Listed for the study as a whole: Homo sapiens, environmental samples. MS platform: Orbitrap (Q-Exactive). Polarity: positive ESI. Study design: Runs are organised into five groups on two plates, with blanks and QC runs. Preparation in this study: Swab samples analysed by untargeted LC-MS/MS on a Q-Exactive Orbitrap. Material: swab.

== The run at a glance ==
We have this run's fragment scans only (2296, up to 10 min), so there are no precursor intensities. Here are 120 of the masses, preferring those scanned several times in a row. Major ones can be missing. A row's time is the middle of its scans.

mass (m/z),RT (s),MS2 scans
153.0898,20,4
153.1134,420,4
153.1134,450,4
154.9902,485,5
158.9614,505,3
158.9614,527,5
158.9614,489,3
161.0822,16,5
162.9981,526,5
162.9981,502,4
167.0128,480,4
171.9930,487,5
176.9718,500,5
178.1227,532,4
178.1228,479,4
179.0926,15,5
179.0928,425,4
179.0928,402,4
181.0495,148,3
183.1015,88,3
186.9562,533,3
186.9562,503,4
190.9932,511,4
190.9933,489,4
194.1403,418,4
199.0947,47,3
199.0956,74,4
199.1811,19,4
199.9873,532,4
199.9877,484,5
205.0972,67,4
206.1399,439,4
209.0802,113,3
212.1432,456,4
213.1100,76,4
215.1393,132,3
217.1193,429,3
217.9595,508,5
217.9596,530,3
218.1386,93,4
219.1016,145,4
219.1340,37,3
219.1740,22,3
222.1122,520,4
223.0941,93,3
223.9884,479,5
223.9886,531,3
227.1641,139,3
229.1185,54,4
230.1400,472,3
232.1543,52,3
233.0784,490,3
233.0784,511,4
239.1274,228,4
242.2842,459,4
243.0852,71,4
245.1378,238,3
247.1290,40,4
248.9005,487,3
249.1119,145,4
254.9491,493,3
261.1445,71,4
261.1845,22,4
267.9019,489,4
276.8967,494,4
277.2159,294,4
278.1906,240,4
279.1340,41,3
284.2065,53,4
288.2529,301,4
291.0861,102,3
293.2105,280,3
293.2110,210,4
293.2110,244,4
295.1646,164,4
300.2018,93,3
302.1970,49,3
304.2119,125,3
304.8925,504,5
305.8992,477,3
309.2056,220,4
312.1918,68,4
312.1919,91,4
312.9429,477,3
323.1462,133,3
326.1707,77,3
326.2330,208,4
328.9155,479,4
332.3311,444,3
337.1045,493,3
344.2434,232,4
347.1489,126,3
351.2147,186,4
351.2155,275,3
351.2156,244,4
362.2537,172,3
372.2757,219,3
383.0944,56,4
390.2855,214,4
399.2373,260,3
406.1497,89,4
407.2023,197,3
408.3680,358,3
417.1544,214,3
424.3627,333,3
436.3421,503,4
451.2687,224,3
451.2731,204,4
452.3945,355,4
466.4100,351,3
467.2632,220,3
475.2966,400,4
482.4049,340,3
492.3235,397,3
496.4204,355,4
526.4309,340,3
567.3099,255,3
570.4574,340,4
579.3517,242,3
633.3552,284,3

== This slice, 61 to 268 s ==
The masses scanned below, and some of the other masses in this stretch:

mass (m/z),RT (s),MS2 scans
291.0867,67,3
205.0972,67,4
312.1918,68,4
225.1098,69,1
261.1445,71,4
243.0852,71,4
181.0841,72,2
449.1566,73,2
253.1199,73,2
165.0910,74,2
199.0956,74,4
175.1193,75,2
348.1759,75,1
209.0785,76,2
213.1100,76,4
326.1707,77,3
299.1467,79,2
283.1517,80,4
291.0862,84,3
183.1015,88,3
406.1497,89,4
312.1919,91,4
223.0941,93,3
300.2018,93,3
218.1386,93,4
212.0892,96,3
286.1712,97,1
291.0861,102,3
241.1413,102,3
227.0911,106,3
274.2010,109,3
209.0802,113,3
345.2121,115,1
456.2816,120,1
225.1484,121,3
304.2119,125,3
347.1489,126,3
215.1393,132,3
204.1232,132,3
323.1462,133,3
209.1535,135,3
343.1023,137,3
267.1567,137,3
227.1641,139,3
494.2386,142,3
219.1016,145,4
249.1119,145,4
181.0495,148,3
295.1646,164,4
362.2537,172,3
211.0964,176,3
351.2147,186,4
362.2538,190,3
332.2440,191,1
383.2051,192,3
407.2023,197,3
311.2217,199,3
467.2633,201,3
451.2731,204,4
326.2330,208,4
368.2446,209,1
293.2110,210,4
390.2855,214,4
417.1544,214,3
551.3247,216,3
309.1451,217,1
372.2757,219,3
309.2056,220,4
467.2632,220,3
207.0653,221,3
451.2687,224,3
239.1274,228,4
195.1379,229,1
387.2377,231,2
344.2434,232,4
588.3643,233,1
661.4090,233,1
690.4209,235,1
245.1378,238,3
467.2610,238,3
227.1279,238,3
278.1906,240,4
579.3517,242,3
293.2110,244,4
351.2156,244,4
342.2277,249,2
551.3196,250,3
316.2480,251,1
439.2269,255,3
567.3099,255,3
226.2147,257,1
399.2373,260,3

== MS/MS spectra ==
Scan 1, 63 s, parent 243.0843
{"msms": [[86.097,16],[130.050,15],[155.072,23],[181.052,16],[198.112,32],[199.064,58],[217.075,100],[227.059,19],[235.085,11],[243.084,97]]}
Not annotated.

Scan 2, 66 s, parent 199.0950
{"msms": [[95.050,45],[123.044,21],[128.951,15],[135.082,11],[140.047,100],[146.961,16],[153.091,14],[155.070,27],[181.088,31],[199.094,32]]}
Ion formula probably C8H16NaO4+. This ion alone may not settle the call.

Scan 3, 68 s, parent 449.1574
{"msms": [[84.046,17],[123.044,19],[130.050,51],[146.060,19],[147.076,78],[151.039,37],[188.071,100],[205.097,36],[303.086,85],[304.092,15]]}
Likely formula C21H24N2O9 ([M+H]+, ion C21H25N2O9+). Estimated probability 0.84.
Peak assignments: 123.044 C7H7O2+ | 130.050 C5H8NO3+ | 146.060 C9H8NO+ | 147.076 C5H11N2O3+ | 151.039 C8H7O3+ | 188.071 C11H10NO2+ | 205.097 C11H13N2O2+ | 303.086 C16H15O6+ (loss of C5H10N2O3)
Candidates for C21H24N2O9 [M+H]+, with the chance of each: NC(=O)CCC(NCc1c(O)cc(O)c2c1OC(c1ccc(O)c(O)c1)C(O)C2)C(=O)O (in silico), p=15% | something else, p=85%

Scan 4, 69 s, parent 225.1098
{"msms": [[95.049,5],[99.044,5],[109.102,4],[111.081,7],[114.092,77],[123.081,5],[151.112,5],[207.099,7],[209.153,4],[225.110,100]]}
Ion formula probably C10H18NaO4+.

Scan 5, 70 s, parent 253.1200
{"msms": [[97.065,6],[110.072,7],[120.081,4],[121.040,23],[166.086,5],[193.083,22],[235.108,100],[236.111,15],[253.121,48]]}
Ion formula probably C15H18NaO2+. This ion alone may not settle the call.

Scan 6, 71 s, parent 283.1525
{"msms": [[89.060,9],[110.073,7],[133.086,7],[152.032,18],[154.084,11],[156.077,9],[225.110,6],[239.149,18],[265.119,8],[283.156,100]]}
Small ions: 156.077 C6H10N3O2+, 133.086 C6H13O3+, 89.060 C4H9O2+. Possible markers: 133.086 (polyethylene glycol unit), 89.060 (polyethylene glycol unit).

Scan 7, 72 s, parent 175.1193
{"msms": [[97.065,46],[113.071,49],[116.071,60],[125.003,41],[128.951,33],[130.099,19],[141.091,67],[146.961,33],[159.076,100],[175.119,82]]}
Likely formula C6H14N4O2 ([M+H]+, ion C6H15N4O2+).

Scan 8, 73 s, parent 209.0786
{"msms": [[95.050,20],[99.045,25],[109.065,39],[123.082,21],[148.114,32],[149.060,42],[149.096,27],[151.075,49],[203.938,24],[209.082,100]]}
Small ions: 109.065 C7H9O+, 99.045 C5H7O2+, 95.050 C6H7O+.

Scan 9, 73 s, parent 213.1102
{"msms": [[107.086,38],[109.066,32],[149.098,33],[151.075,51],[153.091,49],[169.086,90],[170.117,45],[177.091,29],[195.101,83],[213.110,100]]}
Unknown.

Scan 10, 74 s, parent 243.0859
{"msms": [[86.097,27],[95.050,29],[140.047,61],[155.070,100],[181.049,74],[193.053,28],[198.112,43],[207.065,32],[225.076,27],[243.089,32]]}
Neutral losses: H2O to 225.076, 2 H2O to 207.065. Small ions: 155.070 C8H11O3+, 95.050 C6H7O+.

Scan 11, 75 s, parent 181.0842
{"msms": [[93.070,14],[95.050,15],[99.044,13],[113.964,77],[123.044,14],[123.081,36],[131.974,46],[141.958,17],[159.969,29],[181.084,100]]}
Ion formula probably C8H14NaO3+. This ion alone may not settle the call.

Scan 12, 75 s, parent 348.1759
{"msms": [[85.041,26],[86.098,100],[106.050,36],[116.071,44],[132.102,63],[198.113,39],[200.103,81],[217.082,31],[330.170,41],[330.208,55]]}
Ion formula C14H26N3O7+; adduct and structure open. Estimated probability 0.99.
Peak assignments: 106.050 C3H8NO3+ | 116.071 C5H10NO2+ | 132.102 C6H14NO2+ | 198.113 C10H16NO3+ (loss of C4H10N2O4) | 200.103 C8H14N3O3+ (loss of C6H12O4) | 217.082 C8H13N2O5+ (loss of C6H13NO2)
Candidates for C14H25N3O7 [M+H]+, with the chance of each: CC(C)CC(NC(=O)CCC(N)C(=O)O)C(=O)NC(CO)C(=O)O, p=15% | Ile-Glu-Ser, CCC(C)C(N)C(=O)NC(CCC(=O)O)C(=O)NC(CO)C(=O)O, p=9% | Asp-Thr-Leu, CC(C)CC(NC(=O)C(NC(=O)C(N)CC(=O)O)C(C)O)C(=O)O, p=6% | Ser-Glu-Ile, CCC(C)C(NC(=O)C(CCC(=O)O)NC(=O)C(N)CO)C(=O)O, p=6% | Thr-Asp-Ile, CCC(C)C(NC(=O)C(CC(=O)O)NC(=O)C(N)C(C)O)C(=O)O, p=5% | something else, p=59%

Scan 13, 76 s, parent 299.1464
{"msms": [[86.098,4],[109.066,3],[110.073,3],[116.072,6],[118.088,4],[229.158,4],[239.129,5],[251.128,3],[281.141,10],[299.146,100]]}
Unassigned.

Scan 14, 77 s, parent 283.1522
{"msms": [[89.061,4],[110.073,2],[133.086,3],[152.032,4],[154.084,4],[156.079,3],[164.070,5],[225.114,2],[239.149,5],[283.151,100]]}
Ion formula probably C13H24NaO5+. This scan alone may not settle the call.

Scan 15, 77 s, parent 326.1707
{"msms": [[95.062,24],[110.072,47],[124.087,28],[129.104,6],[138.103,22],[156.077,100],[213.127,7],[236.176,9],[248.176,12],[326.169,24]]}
Likely formula C15H23N3O5 ([M+H]+, ion C15H24N3O5+). Estimated probability 0.86. Likely class: Carboxylic acids and derivatives.
Peak assignments: 110.072 C5H8N3+ | 124.087 C6H10N3+ | 138.103 C7H12N3+ (loss of C8H12O5) | 156.077 C6H10N3O2+ (loss of C9H14O3) | 236.176 C13H22N3O+ (loss of C2H2O4) | 248.176 C14H22N3O+ (loss of CH2O4) | 326.169 C15H24N3O5+ (precursor)
Candidates for C15H23N3O5 [M+H]+, with the chance of each: O=C(O)CCCCCCCC(=O)NC(Cc1cnc[nH]1)C(=O)O (in silico), p=13% | something else, p=87%

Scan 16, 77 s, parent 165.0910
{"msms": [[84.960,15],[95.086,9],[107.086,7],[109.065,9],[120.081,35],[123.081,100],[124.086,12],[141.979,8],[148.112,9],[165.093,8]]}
Neutral losses: C2H2O to 123.081. Small ions: 123.081 C8H11O+, 120.081 C8H10N+, 109.065 C7H9O+, 107.086 C8H11+, 95.086 C7H11+. Possible markers: 120.081 (phenylalanine immonium).

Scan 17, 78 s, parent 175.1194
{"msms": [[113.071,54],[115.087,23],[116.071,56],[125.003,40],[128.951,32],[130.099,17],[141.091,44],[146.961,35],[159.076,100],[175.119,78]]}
Ion formula probably C6H15N4O2+. This scan alone may not settle the call.

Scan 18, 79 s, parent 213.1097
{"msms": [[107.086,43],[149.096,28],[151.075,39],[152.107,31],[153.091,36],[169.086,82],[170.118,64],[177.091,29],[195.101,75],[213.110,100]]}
Ion formula probably C9H18NaO4+. The call may need more than this one scan.

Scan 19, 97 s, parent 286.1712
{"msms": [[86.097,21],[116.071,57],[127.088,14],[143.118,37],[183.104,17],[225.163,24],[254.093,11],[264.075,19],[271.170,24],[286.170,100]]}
Small ions: 86.097 C5H12N+. Possible markers: 86.097 (leucine or isoleucine immonium).

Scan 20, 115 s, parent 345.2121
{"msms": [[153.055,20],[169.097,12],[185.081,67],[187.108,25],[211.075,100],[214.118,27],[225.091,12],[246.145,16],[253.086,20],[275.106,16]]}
Likely formula C15H28N4O5 ([M+H]+, ion C15H29N4O5+). This scan alone may not settle the call. Estimated probability 0.83.
Peak assignments: 153.055 C8H9O3+ (loss of C7H20N4O2) | 169.097 C8H13N2O2+ (loss of C7H16N2O3) | 185.081 C9H13O4+ (loss of C6H16N4O) | 187.108 C8H15N2O3+ (loss of C7H14N2O2) | 214.118 C9H16N3O3+ (loss of C6H13NO2) | 246.145 C10H20N3O4+ (loss of C5H9NO)

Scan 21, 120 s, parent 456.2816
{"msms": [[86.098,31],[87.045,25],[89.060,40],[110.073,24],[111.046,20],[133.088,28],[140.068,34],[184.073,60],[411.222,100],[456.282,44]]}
Small ions: 89.060 C4H9O2+. Possible markers: 89.060 (polyethylene glycol unit).

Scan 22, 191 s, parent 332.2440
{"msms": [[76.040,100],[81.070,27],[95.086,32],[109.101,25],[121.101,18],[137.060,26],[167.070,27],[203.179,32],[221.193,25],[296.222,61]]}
Likely formula C17H33NO5 ([M+H]+, ion C17H34NO5+). Estimated probability 0.82.
Peak assignments: 76.040 C2H6NO2+ | 81.070 C6H9+ | 95.086 C7H11+ | 109.101 C8H13+ | 121.101 C9H13+ | 137.060 C8H9O2+ | 167.070 C9H11O3+ | 203.179 C15H23+ | 296.222 C17H30NO3+ (loss of 2 H2O)

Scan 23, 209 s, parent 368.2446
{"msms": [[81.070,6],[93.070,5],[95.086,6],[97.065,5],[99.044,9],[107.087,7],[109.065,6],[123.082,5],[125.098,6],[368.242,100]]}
Ion formula probably C20H34NO5+. Estimated probability 0.78.
Peak assignments: 81.070 C6H9+ | 93.070 C7H9+ | 95.086 C7H11+ | 97.065 C6H9O+ | 99.044 C5H7O2+ | 109.065 C7H9O+ | 368.242 C20H34NO5+ (precursor)

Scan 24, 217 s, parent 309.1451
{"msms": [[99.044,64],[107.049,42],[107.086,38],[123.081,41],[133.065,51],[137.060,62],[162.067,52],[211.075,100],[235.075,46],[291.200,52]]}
Small ions: 123.081 C8H11O+, 107.086 C8H11+, 107.049 C7H7O+, 99.044 C5H7O2+. Ranked ion formulas (unconfirmed): C15H21N2O5+ 0.15.

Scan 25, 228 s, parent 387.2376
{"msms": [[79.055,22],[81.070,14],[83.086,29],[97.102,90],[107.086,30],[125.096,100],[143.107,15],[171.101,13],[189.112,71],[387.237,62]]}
Ion formula C20H35O7+; adduct and structure open. Estimated probability 0.97.
Peak assignments: 79.055 C6H7+ | 81.070 C6H9+ | 83.086 C6H11+ | 97.102 C7H13+ | 107.086 C8H11+ | 125.096 C8H13O+ | 143.107 C8H15O2+ | 171.101 C9H15O3+ | 189.112 C9H17O4+ (loss of C11H18O3) | 387.237 C20H35O7+ (precursor)

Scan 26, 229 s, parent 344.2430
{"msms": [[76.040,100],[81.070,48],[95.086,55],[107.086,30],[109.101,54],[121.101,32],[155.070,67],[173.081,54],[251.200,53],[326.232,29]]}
Ion formula probably C18H34NO5+. Estimated probability 0.56.
Peak assignments: 76.040 C2H6NO2+ | 81.070 C6H9+ | 95.086 C7H11+ | 107.086 C8H11+ | 109.101 C8H13+ | 121.101 C9H13+ | 155.070 C8H11O3+ (loss of C10H23NO2) | 173.081 C8H13O4+ (loss of C10H21NO) | 251.200 C16H27O2+ (loss of C2H7NO3) | 326.232 C18H32NO4+ (loss of H2O)
Candidates for C18H33NO5 [M+H]+, with the chance of each: O=C(O)CNC(=O)CCCCCCCCC(=O)CCCCCCO (in silico), p=13% | something else, p=87%

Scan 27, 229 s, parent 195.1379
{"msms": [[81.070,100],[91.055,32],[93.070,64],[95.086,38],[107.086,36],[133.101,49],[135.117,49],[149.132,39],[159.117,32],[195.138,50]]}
Ion formula C12H19O2+; adduct and structure open. Estimated probability 1.00.
Peak assignments: 81.070 C6H9+ (loss of C6H10O2) | 91.055 C7H7+ (loss of C5H12O2) | 93.070 C7H9+ (loss of C5H10O2) | 95.086 C7H11+ (loss of C5H8O2) | 107.086 C8H11+ (loss of C4H8O2) | 133.101 C10H13+ (loss of C2H6O2) | 135.117 C10H15+ (loss of C2H4O2) | 149.132 C11H17+ (loss of CH2O2) | 159.117 C12H15+ (loss of 2 H2O) | 195.138 C12H19O2+ (precursor)

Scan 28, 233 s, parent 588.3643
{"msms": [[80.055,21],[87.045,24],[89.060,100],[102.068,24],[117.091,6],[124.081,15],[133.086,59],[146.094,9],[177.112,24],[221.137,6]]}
Small ions: 133.086 C6H13O3+, 117.091 C6H13O2+, 89.060 C4H9O2+, 87.045 C4H7O2+. Possible markers: 133.086 (polyethylene glycol unit), 89.060 (polyethylene glycol unit).

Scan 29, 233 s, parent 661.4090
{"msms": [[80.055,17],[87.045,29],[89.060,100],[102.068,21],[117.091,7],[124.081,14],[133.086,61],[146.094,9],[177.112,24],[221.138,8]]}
Small ions: 133.086 C6H13O3+, 117.091 C6H13O2+, 89.060 C4H9O2+, 87.045 C4H7O2+. Possible markers: 133.086 (polyethylene glycol unit), 89.060 (polyethylene glycol unit).

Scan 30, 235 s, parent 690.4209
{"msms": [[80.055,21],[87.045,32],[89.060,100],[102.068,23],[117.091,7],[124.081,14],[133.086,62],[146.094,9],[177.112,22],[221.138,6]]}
Small ions: 133.086 C6H13O3+, 117.091 C6H13O2+, 89.060 C4H9O2+, 87.045 C4H7O2+. Possible markers: 133.086 (polyethylene glycol unit), 89.060 (polyethylene glycol unit).

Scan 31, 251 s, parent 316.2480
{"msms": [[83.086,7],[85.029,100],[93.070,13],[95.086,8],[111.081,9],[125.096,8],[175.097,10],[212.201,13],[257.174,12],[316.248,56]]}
acylcarnitine; CAR 10:0; C17H33NO4; [M+H]+.
Peak assignments: 83.086 C6H11+ | 85.029 C4H5O2+ | 93.070 C7H9+ | 95.086 C7H11+ | 111.081 C7H11O+ | 125.096 C8H13O+ (loss of C9H21NO3) | 175.097 C8H15O4+ (loss of C9H19N) | 212.201 C13H26NO+ (loss of C4H8O3) | 257.174 C14H25O4+ (loss of C3H9N) | 316.248 C17H34NO4+ (precursor)

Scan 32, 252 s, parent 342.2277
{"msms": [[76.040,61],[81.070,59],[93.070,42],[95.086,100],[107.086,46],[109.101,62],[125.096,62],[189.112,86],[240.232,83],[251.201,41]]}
Ion formula probably C18H32NO5+. Estimated probability 0.74.
Peak assignments: 76.040 C2H6NO2+ | 81.070 C6H9+ | 93.070 C7H9+ | 95.086 C7H11+ | 107.086 C8H11+ | 109.101 C8H13+ | 125.096 C8H13O+ | 189.112 C9H17O4+ (loss of C9H15NO) | 240.232 C15H30NO+ (loss of C3H2O4) | 251.201 C16H27O2+ (loss of C2H5NO3)

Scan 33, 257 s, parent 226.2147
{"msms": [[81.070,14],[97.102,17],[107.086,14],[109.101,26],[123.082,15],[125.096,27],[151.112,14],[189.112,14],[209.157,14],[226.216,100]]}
No annotation.

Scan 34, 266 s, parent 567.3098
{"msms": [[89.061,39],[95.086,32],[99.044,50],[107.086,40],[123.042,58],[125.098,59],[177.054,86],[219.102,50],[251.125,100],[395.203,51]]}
Small ions: 107.086 C8H11+, 99.044 C5H7O2+, 95.086 C7H11+.

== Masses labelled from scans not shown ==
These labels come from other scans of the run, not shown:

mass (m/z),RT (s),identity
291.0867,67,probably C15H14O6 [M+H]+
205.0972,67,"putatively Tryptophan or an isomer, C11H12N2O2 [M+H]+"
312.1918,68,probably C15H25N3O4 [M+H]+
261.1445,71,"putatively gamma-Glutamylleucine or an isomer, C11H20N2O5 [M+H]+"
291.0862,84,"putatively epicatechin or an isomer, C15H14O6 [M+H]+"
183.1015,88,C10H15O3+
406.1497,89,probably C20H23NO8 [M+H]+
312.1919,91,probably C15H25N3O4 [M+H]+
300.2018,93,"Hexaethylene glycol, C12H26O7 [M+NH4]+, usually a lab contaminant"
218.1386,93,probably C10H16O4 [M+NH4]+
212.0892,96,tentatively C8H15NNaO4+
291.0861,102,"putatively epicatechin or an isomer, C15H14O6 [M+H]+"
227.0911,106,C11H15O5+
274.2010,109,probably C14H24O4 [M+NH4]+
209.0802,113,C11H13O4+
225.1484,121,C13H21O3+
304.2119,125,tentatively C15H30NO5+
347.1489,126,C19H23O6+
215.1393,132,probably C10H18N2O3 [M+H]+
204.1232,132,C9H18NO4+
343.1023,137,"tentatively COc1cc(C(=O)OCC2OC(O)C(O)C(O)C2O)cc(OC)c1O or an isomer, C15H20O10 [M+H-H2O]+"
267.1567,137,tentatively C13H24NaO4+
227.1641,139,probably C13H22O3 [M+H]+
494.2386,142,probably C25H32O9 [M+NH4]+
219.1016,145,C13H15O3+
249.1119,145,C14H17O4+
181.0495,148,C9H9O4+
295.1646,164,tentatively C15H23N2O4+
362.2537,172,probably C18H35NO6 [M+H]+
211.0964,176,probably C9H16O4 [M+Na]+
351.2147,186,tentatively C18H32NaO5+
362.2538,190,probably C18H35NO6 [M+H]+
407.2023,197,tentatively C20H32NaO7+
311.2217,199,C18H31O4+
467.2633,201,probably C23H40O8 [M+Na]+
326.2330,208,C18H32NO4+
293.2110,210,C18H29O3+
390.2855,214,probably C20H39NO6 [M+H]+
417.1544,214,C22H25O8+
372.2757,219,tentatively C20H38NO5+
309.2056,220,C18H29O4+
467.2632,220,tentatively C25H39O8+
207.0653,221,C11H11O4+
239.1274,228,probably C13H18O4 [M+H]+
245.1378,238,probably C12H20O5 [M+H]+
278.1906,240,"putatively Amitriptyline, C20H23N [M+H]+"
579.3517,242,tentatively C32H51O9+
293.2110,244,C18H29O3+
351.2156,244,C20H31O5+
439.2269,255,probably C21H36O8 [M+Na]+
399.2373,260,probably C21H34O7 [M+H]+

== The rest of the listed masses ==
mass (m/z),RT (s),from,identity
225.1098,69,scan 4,tentatively C10H18NaO4+
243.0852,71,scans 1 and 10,no label
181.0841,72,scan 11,tentatively C8H14NaO3+
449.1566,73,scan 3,probably C21H24N2O9 [M+H]+
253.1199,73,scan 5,tentatively C15H18NaO2+
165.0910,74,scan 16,no label
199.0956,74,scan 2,tentatively C8H16NaO4+
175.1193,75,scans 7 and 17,probably C6H14N4O2 [M+H]+
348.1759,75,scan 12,C14H26N3O7+
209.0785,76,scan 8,no label
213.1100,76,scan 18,tentatively C9H18NaO4+
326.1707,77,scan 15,probably C15H23N3O5 [M+H]+
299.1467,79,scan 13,no label
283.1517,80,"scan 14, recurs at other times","tentatively C13H24NaO5+ (perhaps background, or a peak's tail)"
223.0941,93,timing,probably [M+Na]+ of the molecule that gives 218.1386 (C10H16O4)
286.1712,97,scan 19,no label
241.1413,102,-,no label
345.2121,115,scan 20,probably C15H28N4O5 [M+H]+
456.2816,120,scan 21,no label
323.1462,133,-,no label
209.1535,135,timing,probably [M+H-H2O]+ of the molecule that gives 227.1641 (C13H22O3)
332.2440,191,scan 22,probably C17H33NO5 [M+H]+
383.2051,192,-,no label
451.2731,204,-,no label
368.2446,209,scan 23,tentatively C20H34NO5+
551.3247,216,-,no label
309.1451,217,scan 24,no label
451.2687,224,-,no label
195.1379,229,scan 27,C12H19O2+
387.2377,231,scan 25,C20H35O7+
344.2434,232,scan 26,tentatively C18H34NO5+
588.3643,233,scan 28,no label
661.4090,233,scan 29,no label
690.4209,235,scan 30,no label
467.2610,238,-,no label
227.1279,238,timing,probably [M+H-H2O]+ of the molecule that gives 245.1378 (C12H20O5)
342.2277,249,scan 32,tentatively C18H32NO5+
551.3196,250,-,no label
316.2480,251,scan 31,"CAR 10:0, C17H33NO4 [M+H]+"
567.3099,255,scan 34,no label
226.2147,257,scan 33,no label

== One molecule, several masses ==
- At 93 s, 2 masses probably come from one molecule, C10H16O4: 218.1386 [M+NH4]+ and 223.0941 [M+Na]+.
- At 139 s, 2 masses probably come from one molecule, C13H22O3: 227.1641 [M+H]+ and 209.1535 [M+H-H2O]+.
- At 238 s, 2 masses probably come from one molecule, C12H20O5: 245.1378 [M+H]+ and 227.1279 [M+H-H2O]+.